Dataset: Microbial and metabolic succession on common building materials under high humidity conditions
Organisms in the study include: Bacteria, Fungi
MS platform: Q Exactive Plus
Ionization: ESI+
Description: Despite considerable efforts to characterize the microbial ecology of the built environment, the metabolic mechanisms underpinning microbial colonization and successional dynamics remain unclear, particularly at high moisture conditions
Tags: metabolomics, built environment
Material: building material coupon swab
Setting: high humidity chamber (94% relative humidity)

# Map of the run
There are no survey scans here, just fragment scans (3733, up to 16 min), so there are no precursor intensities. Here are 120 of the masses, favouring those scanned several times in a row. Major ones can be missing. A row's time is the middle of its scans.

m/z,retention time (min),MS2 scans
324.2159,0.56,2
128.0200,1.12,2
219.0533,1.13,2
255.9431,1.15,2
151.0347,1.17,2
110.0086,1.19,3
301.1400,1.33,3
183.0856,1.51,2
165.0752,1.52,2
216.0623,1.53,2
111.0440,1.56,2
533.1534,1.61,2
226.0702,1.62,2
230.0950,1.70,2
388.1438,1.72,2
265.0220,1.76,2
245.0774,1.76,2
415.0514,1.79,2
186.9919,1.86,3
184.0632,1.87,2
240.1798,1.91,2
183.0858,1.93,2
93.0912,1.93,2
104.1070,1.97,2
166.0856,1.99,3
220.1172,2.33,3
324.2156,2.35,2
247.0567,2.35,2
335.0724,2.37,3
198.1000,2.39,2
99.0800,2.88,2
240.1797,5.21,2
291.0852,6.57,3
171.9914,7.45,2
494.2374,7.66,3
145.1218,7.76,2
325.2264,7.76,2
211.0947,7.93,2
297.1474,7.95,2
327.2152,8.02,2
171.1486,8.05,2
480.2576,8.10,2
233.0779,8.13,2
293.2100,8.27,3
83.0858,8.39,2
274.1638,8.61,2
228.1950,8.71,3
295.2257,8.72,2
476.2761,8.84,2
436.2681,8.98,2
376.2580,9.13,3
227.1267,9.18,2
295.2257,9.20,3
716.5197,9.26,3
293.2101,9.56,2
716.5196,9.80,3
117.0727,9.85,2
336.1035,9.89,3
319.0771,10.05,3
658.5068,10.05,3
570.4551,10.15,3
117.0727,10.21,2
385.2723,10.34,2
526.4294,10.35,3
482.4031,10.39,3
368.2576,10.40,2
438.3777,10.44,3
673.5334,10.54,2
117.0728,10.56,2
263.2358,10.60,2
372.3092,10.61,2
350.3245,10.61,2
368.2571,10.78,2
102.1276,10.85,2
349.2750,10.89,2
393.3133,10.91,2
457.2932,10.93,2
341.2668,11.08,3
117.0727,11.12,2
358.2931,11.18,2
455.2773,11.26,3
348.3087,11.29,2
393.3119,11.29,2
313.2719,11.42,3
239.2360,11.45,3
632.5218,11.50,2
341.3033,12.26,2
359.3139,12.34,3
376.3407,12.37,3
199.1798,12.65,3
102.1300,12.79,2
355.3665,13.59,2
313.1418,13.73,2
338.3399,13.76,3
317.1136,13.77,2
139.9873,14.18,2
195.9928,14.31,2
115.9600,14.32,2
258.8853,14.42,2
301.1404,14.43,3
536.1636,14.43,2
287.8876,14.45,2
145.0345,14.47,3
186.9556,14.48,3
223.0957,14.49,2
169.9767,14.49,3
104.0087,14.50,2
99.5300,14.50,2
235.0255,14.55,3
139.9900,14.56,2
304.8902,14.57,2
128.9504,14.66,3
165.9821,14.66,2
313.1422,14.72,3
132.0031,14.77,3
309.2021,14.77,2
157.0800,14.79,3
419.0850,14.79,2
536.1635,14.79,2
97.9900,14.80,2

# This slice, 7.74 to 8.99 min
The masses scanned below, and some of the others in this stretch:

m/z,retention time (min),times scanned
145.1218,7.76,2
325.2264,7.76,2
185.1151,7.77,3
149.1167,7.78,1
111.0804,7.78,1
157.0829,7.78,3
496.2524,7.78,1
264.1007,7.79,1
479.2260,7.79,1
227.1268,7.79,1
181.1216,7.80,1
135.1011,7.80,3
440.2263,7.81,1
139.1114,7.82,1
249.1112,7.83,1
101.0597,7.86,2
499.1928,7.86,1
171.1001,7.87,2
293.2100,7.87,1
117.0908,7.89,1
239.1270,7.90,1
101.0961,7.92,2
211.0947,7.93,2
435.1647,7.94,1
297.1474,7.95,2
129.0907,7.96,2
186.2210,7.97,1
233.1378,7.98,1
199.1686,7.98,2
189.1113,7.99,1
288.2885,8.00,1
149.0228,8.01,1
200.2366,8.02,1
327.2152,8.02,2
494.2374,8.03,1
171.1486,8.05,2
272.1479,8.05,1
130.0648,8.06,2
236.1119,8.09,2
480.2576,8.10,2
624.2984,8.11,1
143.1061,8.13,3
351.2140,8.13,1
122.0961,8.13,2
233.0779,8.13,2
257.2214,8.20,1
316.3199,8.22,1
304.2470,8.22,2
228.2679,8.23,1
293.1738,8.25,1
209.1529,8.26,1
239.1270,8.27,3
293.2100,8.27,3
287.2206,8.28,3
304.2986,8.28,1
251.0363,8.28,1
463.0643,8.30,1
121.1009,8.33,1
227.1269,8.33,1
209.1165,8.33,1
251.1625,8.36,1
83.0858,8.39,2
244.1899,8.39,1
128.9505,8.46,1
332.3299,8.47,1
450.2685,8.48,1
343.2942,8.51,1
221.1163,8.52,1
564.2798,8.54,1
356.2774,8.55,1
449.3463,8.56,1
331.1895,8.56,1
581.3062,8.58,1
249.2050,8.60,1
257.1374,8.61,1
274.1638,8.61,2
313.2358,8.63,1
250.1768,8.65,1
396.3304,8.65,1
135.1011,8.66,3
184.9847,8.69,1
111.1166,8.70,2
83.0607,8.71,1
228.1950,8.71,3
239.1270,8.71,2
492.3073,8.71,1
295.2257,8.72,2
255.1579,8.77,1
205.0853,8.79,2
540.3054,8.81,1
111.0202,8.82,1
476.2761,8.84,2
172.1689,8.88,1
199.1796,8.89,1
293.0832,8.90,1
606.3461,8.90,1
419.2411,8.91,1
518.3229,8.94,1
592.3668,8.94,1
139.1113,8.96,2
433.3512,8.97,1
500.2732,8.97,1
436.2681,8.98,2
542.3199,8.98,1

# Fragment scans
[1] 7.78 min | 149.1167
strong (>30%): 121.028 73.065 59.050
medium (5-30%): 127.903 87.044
Assigned ions: 73.065 C4H9O+, 59.050 C3H7O+. Likely formula C7H16O3 ([M+H]+, ion C7H17O3+). Confidence 0.90. Class: Organooxygen compounds.
Chance of each structure for C7H16O3 [M+H]+: 4-(1-hydroxypropan-2-yloxy)butan-2-ol, CC(O)CCOC(C)CO (in silico): 0.06 | 1-(1-methoxypropan-2-yloxy)propan-2-ol, COCC(C)OCC(C)O: 0.05 | other: 0.89

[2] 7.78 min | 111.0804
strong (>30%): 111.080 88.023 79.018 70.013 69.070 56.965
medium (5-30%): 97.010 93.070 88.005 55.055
Precursor loses H2O to 93.070, C2H2O to 69.070. Assigned ions: 93.070 C7H9+, 69.070 C5H9+, 55.055 C4H7+. Composition C7H11O+; not identified further. Some main peaks are unassigned, so the spectrum may be mixed.

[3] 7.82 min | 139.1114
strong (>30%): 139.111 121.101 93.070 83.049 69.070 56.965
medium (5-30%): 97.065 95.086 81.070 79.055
Precursor loses H2O to 121.101, C3H6 to 97.065, C2H6O to 93.070, C4H8 to 83.049. Composition C9H15O+; not identified further. Confidence 1.00.

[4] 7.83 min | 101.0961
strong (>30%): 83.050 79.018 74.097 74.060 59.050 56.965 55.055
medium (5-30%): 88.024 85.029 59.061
Precursor loses C3H6 to 59.050, C2H6O to 55.055. Best ion formula, uncertain: C6H13O+. A better scan would help confirm this. Some main peaks are unassigned, so the spectrum may be mixed.

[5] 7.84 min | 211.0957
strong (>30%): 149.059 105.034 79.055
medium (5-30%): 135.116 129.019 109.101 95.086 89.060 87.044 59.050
Precursor loses C5H8O4 to 79.055. Fragments: 149.059 C9H9O2+, 105.034 C7H5O+, 95.086 C7H11+, 89.060 C4H9O2+, 79.055 C6H7+, 59.050 C3H7O+. [M+H]+ of C11H14O4; a weak lead is 2-(2-Hydroxyethoxy)ethyl benzoate, O=C(OCCOCCO)c1ccccc1 or something close to it. Confidence 0.52.
Chance of each structure for C11H14O4 [M+H]+: 2-(2-Hydroxyethoxy)ethyl benzoate, O=C(OCCOCCO)c1ccccc1: 0.28 | other: 0.72

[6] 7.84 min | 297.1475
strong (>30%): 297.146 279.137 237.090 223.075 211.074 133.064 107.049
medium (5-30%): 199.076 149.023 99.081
Precursor loses H2O to 279.137. Peaks explained: 279.137 C19H19O2+, 133.064 C9H9O+. Likely formula C19H20O3 ([M+H]+, ion C19H21O3+). Confidence 0.88.

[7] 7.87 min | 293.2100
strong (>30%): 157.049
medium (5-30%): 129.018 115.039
Best ion formula, uncertain: C18H29O3+. A better scan would help confirm this. Some main peaks are unassigned, so the spectrum may be mixed.

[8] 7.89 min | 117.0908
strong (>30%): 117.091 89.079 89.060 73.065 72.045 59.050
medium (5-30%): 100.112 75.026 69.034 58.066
Precursor loses C2H4 to 89.060. Fragments: 89.060 C4H9O2+, 73.065 C4H9O+, 69.034 C4H5O+, 59.050 C3H7O+. Best ion formula, uncertain: C6H13O2+. Confidence 0.76.

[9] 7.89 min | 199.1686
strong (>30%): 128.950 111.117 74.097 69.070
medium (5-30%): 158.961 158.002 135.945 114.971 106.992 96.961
Assigned ions: 111.117 C8H15+, 69.070 C5H9+. Likely formula C12H22O2 ([M+H]+, ion C12H23O2+).

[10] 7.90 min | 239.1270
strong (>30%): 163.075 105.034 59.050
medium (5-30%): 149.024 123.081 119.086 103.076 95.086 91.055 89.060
Fragment formulas: 163.075 C10H11O2+, 105.034 C7H5O+, 103.076 C5H11O2+, 59.050 C3H7O+. Likely formula C13H18O4 ([M+H]+, ion C13H19O4+). Confidence 0.99.
Chance of each structure for C13H18O4 [M+H]+: 2-[2-(2-methoxyethoxy)ethoxy]-1-phenylethanone, COCCOCCOCC(=O)c1ccccc1: 0.14 | 1-(2-hydroxypropoxy)propan-2-yl benzoate, CC(O)COCC(C)OC(=O)c1ccccc1: 0.09 | other: 0.77

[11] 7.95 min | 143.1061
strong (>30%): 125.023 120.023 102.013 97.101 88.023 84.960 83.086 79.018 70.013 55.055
Precursor loses CH2O2 to 97.101, C2H4O2 to 83.086. Assigned ions: 97.101 C7H13+, 83.086 C6H11+, 55.055 C4H7+. Likely formula C8H14O2 ([M+H]+, ion C8H15O2+). Some main peaks are unassigned, so the spectrum may be mixed.

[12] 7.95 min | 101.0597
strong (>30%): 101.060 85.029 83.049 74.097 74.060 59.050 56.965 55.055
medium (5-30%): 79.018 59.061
Peaks explained: 83.049 C5H7O+, 55.055 C4H7+. Likely formula C5H8O2 ([M+H]+, ion C5H9O2+). Confidence 0.94.
Chance of each structure for C5H8O2 [M+H]+: Acetylacetone, CC(=O)CC(C)=O: 0.10 | Gamma-Valerolactone, CC1CCC(=O)O1: 0.04 | 3,3-Dimethylacrylic acid, CC(C)=CC(=O)O: 0.04 | Glutaraldehyde, O=CCCCC=O: 0.04 | Tiglic acid, CC=C(C)C(=O)O: 0.03 | other: 0.75

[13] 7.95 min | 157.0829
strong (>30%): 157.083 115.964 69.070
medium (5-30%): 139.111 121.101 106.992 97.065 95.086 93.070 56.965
Best ion formula, uncertain: C6H14NaO3+. A better scan would help confirm this. Some main peaks are unassigned, so the spectrum may be mixed.

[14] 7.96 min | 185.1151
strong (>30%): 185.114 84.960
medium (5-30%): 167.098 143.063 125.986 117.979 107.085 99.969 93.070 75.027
No confident formula. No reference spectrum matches.

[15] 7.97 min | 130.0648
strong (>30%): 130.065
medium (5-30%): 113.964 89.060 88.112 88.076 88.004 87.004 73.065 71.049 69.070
Best ion formula, uncertain: C9H8N+. The call may need more than this one scan.

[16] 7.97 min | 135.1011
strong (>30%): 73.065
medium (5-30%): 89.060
Assigned ions: 89.060 C4H9O2+, 73.065 C4H9O+. Composition C6H15O3+; not identified further. Confidence 1.00.

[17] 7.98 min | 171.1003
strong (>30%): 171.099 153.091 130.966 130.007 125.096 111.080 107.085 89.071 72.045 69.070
Precursor loses H2O to 153.091, CH2O2 to 125.096, C2H4O2 to 111.080, CH2O2 + H2O to 107.085. Likely formula C9H14O3 ([M+H]+, ion C9H15O3+). A better scan would help confirm this. Confidence 0.90.
Chance of each structure for C9H14O3 [M+H]+: 4-hydroxybut-2-enyl 2-methylbut-2-enoate, CC=C(C)C(=O)OCC=CCO: 0.18 | Myrotheciumone A, CC1C2CC(=O)OC2CC1(C)O: 0.04 | other: 0.78

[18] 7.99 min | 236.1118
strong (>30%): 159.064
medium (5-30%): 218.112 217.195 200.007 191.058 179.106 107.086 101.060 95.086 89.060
Fragments: 159.064 C7H11O4+, 101.060 C5H9O2+. Likely formula C9H14O6 ([M+NH4]+, ion C9H18NO6+). Confidence 0.96.
Chance of each structure for C9H14O6 [M+NH4]+: 1,1-diacetyloxypropan-2-yl acetate, CC(=O)OC(C)C(OC(C)=O)OC(C)=O: 0.24 | triacetin, CC(=O)OCC(COC(C)=O)OC(C)=O: 0.22 | other: 0.54

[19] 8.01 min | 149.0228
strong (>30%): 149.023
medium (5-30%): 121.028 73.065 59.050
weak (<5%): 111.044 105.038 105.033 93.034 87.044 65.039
Precursor loses CO to 121.028. Fragments: 121.028 C7H5O2+, 93.034 C6H5O+, 65.039 C5H5+. Composition C8H5O3+; not identified further. Possibly formed in the source.

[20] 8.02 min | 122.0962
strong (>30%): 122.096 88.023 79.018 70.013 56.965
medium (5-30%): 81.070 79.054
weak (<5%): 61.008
Composition C8H12N+; not identified further. A better scan would help confirm this. Some main peaks are unassigned, so the spectrum may be mixed.

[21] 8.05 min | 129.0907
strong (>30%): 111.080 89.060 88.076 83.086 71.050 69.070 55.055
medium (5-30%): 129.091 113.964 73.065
Assigned ions: 83.086 C6H11+, 69.070 C5H9+. Likely formula C7H12O2 ([M+H]+, ion C7H13O2+). Confidence 0.90.

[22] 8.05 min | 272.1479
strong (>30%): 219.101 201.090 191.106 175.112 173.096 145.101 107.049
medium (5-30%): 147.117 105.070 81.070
Assigned ions: 201.090 C13H13O2+, 191.106 C12H15O2+. Best ion formula, uncertain: C13H22NO5+. Confidence 0.80.

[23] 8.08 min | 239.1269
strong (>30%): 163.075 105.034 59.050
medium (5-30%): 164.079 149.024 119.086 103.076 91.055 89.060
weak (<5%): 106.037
Fragments: 163.075 C10H11O2+, 105.034 C7H5O+. Likely formula C13H18O4 ([M+H]+, ion C13H19O4+). Confidence 0.99.
Chance of each structure for C13H18O4 [M+H]+: 2-[2-(2-methoxyethoxy)ethoxy]-1-phenylethanone, COCCOCCOCC(=O)c1ccccc1: 0.14 | 1-(2-hydroxypropoxy)propan-2-yl benzoate, CC(O)COCC(C)OC(=O)c1ccccc1: 0.09 | other: 0.77

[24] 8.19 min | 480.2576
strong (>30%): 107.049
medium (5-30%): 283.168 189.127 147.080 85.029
Fragments: 283.168 C19H23O2+, 189.127 C13H17O+, 147.080 C10H11O+, 107.049 C7H7O+, 85.029 C4H5O2+. C25H34O8, seen as [M+NH4]+. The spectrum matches 2-[1,7-bis(4-hydroxyphenyl)heptan-3-yloxy]-6-(hydroxymethyl)oxane-3,4,5-triol, OCC1OC(OC(CCCCc2ccc(O)cc2)CCc2ccc(O)cc2)C(O)C(O)C1O (MSI level 2). Isomers are not excluded.

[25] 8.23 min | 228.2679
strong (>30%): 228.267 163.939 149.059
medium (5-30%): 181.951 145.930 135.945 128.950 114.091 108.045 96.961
Best ion formula, uncertain: C15H34N+.

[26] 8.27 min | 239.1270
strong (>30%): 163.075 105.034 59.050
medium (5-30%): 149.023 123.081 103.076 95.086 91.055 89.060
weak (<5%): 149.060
Peaks explained: 163.075 C10H11O2+, 105.034 C7H5O+. Likely formula C13H18O4 ([M+H]+, ion C13H19O4+). Confidence 0.96.
Chance of each structure for C13H18O4 [M+H]+: 2-[2-(2-methoxyethoxy)ethoxy]-1-phenylethanone, COCCOCCOCC(=O)c1ccccc1: 0.14 | 1-(2-hydroxypropoxy)propan-2-yl benzoate, CC(O)COCC(C)OC(=O)c1ccccc1: 0.09 | other: 0.77

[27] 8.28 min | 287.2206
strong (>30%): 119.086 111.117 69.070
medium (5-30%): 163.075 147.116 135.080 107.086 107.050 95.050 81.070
Fragments: 111.117 C8H15+, 69.070 C5H9+. 2,2,4-Trimethyl-1,3-pentadienol diisobutyrate, CC(C)C(=O)OCC(C)(C)C(OC(=O)C(C)C)C(C)C; C16H30O4, [M+H]+. No standard was run. Confidence 0.92.
Chance of each structure for C16H30O4 [M+H]+: 2,2,4-Trimethyl-1,3-pentadienol diisobutyrate, CC(C)C(=O)OCC(C)(C)C(OC(=O)C(C)C)C(C)C: 0.92 | other: 0.08

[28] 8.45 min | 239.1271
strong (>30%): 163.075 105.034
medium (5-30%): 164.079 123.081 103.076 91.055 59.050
Peaks explained: 163.075 C10H11O2+, 123.081 C8H11O+, 105.034 C7H5O+, 103.076 C5H11O2+, 91.055 C7H7+, 59.050 C3H7O+. Likely formula C13H18O4 ([M+H]+, ion C13H19O4+). Confidence 0.98.
Chance of each structure for C13H18O4 [M+H]+: 2-[2-(2-methoxyethoxy)ethoxy]-1-phenylethanone, COCCOCCOCC(=O)c1ccccc1: 0.14 | 1-(2-hydroxypropoxy)propan-2-yl benzoate, CC(O)COCC(C)OC(=O)c1ccccc1: 0.09 | other: 0.77

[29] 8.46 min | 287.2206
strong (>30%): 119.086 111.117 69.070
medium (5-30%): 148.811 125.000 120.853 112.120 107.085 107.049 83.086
Assigned product ions: 119.086 C9H11+, 111.117 C8H15+, 69.070 C5H9+. 2,2,4-Trimethyl-1,3-pentadienol diisobutyrate, CC(C)C(=O)OCC(C)(C)C(OC(=O)C(C)C)C(C)C; C16H30O4, [M+H]+. No standard was run. Confidence 0.93. Class: Carboxylic acids and derivatives.
Chance of each structure for C16H30O4 [M+H]+: 2,2,4-Trimethyl-1,3-pentadienol diisobutyrate, CC(C)C(=O)OCC(C)(C)C(OC(=O)C(C)C)C(C)C: 0.93 | other: 0.07

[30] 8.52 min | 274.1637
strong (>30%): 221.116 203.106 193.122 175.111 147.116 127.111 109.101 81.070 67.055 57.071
Assigned product ions: 203.106 C13H15O2+, 175.111 C12H15O+, 147.116 C11H15+, 109.101 C8H13+, 67.055 C5H7+, 57.071 C4H9+. Best ion formula, uncertain: C13H24NO5+. Confidence 0.86.

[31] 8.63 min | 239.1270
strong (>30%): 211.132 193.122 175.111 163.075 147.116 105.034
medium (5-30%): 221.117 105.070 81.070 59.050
Assigned product ions: 211.132 C12H19O3+, 193.122 C12H17O2+. Likely formula C13H18O4 ([M+H]+, ion C13H19O4+). Confidence 0.92.
Chance of each structure for C13H18O4 [M+H]+: Sporothriolide, C=C1C(=O)OC2C(CCCCCC)OC(=O)C12: 0.09 | 2-(2-hexyl-5-oxo-2H-furan-4-yl)prop-2-enoic acid, C=C(C(=O)O)C1=CC(CCCCCC)OC1=O: 0.03 | other: 0.88

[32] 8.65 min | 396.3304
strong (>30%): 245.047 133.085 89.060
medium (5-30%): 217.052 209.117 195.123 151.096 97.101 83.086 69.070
Fragments with one fitting formula: 97.101 C7H13+, 89.060 C4H9O2+, 83.086 C6H11+, 69.070 C5H9+. Possible markers: 89.060 (polyethylene glycol unit). No confident formula. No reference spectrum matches.

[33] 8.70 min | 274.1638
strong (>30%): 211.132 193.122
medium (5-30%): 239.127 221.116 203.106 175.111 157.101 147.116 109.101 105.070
Fragment formulas: 221.116 C13H17O3+, 211.132 C12H19O3+, 203.106 C13H15O2+, 193.122 C12H17O2+, 175.111 C12H15O+, 147.116 C11H15+. Likely formula C13H20O5 ([M+NH4]+, ion C13H24NO5+). Confidence 0.97.

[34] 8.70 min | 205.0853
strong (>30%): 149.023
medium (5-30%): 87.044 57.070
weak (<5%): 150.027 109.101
Fragment formulas: 149.023 C8H5O3+, 87.044 C4H7O2+, 57.070 C4H9+. Composition C12H13O3+; not identified further. Possibly formed in the source. Confidence 1.00.

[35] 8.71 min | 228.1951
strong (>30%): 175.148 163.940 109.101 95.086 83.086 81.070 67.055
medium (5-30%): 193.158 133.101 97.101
Assigned ions: 109.101 C8H13+, 95.086 C7H11+. Composition C13H26NO2+; not identified further. Confidence 1.00. Class: Fatty Acyls.

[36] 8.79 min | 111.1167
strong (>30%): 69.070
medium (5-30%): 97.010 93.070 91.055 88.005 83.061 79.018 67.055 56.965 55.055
Assigned product ions: 69.070 C5H9+, 67.055 C5H7+, 55.055 C4H7+. Composition C8H15+; not identified further. Confidence 1.00.

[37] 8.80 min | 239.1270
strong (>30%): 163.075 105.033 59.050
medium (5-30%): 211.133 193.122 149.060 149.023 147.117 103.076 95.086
Peaks explained: 163.075 C10H11O2+, 105.033 C7H5O+, 59.050 C3H7O+. Likely formula C13H18O4 ([M+H]+, ion C13H19O4+). Confidence 0.95.
Chance of each structure for C13H18O4 [M+H]+: 2-[2-(2-methoxyethoxy)ethoxy]-1-phenylethanone, COCCOCCOCC(=O)c1ccccc1: 0.14 | 1-(2-hydroxypropoxy)propan-2-yl benzoate, CC(O)COCC(C)OC(=O)c1ccccc1: 0.09 | other: 0.77

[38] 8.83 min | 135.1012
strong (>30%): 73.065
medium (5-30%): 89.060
Peaks explained: 89.060 C4H9O2+, 73.065 C4H9O+. Composition C6H15O3+; not identified further. Confidence 1.00.

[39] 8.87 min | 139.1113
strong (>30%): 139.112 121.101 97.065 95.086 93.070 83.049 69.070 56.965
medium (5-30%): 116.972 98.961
Fragments: 93.070 C7H9+, 83.049 C5H7O+. Composition C9H15O+; not identified further. Possibly formed in the source. Confidence 1.00.

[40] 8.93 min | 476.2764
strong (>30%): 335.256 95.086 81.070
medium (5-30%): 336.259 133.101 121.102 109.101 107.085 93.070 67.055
Peaks explained: 133.101 C10H13+, 109.101 C8H13+, 107.085 C8H11+, 95.086 C7H11+, 81.070 C6H9+, 67.055 C5H7+. [M+H]+ of LPE 18:3, C23H42NO7P (rule-based lipid annotation).

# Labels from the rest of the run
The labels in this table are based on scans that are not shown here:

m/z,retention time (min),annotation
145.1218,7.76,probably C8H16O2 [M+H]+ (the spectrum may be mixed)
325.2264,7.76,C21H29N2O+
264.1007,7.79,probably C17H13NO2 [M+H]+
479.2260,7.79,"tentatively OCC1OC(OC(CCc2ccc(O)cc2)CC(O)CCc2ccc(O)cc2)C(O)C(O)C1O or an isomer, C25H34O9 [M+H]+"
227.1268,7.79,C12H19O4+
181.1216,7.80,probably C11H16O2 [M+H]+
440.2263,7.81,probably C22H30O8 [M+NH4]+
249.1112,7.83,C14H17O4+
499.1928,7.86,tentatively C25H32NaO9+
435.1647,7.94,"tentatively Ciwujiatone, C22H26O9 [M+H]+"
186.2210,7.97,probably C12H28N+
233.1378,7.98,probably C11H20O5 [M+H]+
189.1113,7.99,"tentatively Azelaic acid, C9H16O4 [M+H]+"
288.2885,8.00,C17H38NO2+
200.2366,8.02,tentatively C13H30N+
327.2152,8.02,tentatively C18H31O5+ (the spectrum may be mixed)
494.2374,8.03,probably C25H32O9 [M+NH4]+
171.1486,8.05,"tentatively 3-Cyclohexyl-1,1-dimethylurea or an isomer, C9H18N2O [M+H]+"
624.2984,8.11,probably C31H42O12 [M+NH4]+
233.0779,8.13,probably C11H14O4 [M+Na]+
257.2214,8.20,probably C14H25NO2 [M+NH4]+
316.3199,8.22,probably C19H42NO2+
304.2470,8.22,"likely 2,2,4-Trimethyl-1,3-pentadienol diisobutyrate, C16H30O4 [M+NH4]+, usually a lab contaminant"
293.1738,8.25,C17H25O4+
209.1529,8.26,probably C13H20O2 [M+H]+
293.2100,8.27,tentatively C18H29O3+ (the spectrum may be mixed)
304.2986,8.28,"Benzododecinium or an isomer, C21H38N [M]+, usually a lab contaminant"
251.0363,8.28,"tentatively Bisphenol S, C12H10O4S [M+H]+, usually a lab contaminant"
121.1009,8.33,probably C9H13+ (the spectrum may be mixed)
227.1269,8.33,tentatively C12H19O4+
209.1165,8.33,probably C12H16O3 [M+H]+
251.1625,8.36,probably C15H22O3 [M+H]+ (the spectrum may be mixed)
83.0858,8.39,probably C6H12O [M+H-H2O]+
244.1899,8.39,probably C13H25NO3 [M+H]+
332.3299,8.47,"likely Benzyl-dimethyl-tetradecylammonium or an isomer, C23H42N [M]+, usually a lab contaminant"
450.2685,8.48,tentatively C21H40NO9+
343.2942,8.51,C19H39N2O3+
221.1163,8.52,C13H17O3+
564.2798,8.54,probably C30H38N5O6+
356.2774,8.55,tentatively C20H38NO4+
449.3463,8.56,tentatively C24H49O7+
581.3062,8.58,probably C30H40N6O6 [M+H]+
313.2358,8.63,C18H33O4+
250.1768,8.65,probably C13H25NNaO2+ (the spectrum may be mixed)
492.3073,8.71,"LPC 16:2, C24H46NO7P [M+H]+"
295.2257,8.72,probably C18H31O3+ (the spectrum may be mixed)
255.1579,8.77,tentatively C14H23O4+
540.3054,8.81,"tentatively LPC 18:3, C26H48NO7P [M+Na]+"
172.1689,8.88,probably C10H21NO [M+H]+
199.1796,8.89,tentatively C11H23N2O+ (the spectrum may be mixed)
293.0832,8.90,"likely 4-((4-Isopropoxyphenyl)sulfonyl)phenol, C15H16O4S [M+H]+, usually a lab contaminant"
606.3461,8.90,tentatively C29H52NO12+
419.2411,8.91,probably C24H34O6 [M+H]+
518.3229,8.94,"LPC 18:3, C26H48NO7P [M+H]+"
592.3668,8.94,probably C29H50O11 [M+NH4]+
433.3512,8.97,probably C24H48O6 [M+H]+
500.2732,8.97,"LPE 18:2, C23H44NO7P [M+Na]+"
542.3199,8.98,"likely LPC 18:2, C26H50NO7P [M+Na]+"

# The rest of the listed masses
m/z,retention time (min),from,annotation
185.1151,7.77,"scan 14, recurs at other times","no label (perhaps background, or a peak's tail)"
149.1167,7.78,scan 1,probably C7H16O3 [M+H]+
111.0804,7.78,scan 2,probably C7H11O+ (the spectrum may be mixed)
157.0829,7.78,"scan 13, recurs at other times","tentatively C6H14NaO3+ (the spectrum may be mixed) (perhaps background, or a peak's tail)"
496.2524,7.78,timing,probably [M+NH4]+ of the molecule that gives 479.2260 (C25H34O9)
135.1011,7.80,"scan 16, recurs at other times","C6H15O3+ (perhaps background, or a peak's tail)"
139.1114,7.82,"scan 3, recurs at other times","C9H15O+ (perhaps background, or a peak's tail)"
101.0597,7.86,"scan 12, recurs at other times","probably C5H8O2 [M+H]+ (perhaps background, or a peak's tail)"
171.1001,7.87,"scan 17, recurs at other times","probably C9H14O3 [M+H]+ (perhaps background, or a peak's tail)"
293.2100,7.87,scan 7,tentatively C18H29O3+ (the spectrum may be mixed)
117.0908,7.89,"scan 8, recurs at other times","tentatively C6H13O2+ (perhaps background, or a peak's tail)"
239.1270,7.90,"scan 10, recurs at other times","probably C13H18O4 [M+H]+ (perhaps background, or a peak's tail)"
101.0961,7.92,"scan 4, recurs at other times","tentatively C6H13O+ (the spectrum may be mixed) (perhaps background, or a peak's tail)"
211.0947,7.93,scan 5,"tentatively 2-(2-Hydroxyethoxy)ethyl benzoate or an isomer, C11H14O4 [M+H]+, usually a lab contaminant"
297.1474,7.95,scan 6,probably C19H20O3 [M+H]+
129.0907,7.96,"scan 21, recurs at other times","probably C7H12O2 [M+H]+ (perhaps background, or a peak's tail)"
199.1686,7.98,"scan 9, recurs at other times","probably C12H22O2 [M+H]+ (perhaps background, or a peak's tail)"
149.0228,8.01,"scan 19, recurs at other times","probably C8H5O3+ (perhaps background, or a peak's tail)"
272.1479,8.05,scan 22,tentatively C13H22NO5+
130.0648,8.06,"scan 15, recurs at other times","tentatively C9H8N+ (perhaps background, or a peak's tail)"
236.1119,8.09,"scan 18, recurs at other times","probably C9H14O6 [M+NH4]+ (perhaps background, or a peak's tail)"
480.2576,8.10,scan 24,"putatively 2-[1,7-bis(4-hydroxyphenyl)heptan-3-yloxy]-6-(hydroxymethyl)oxane-3,4,5-triol or an isomer, C25H34O8 [M+NH4]+"
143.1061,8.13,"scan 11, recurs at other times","probably C8H14O2 [M+H]+ (the spectrum may be mixed) (perhaps background, or a peak's tail)"
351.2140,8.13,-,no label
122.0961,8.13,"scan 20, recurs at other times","probably C8H12N+ (the spectrum may be mixed) (perhaps background, or a peak's tail)"
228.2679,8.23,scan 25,tentatively C15H34N+
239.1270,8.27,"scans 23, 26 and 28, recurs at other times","probably C13H18O4 [M+H]+ (perhaps background, or a peak's tail)"
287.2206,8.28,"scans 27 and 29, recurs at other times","2,2,4-Trimethyl-1,3-pentadienol diisobutyrate, C16H30O4 [M+H]+, usually a lab contaminant (perhaps background, or a peak's tail)"
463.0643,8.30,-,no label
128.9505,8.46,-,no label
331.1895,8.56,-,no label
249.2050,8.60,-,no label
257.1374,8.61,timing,probably [M+H]+ of the molecule that gives 274.1638 (C13H20O5)
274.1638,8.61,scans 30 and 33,probably C13H20O5 [M+NH4]+
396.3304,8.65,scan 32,no label
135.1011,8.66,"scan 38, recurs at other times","C6H15O3+ (perhaps background, or a peak's tail)"
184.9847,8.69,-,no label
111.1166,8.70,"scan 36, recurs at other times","C8H15+ (perhaps background, or a peak's tail)"
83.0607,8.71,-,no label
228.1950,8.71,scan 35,C13H26NO2+
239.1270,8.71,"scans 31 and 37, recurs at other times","probably C13H18O4 [M+H]+ (perhaps background, or a peak's tail)"
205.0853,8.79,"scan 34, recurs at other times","C12H13O3+ (perhaps background, or a peak's tail)"
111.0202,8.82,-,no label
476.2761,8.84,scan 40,"LPE 18:3, C23H42NO7P [M+H]+"
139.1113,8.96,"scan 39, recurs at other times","C9H15O+ (perhaps background, or a peak's tail)"
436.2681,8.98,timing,probably [M+NH4]+ of the molecule that gives 419.2411 (C24H34O6)

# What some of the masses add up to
- At 7.79 min, 2 masses probably come from one molecule, tentatively OCC1OC(OC(CCc2ccc(O)cc2)CC(O)CCc2ccc(O)cc2)C(O)C(O)C1O or an isomer (C25H34O9): 479.2260 [M+H]+ and 496.2524 [M+NH4]+.
- At 8.61 min, 2 masses probably come from one molecule, C13H20O5: 274.1638 [M+NH4]+ and 257.1374 [M+H]+.
- At 8.91 min, 2 masses probably come from one molecule, C24H34O6: 419.2411 [M+H]+ and 436.2681 [M+NH4]+.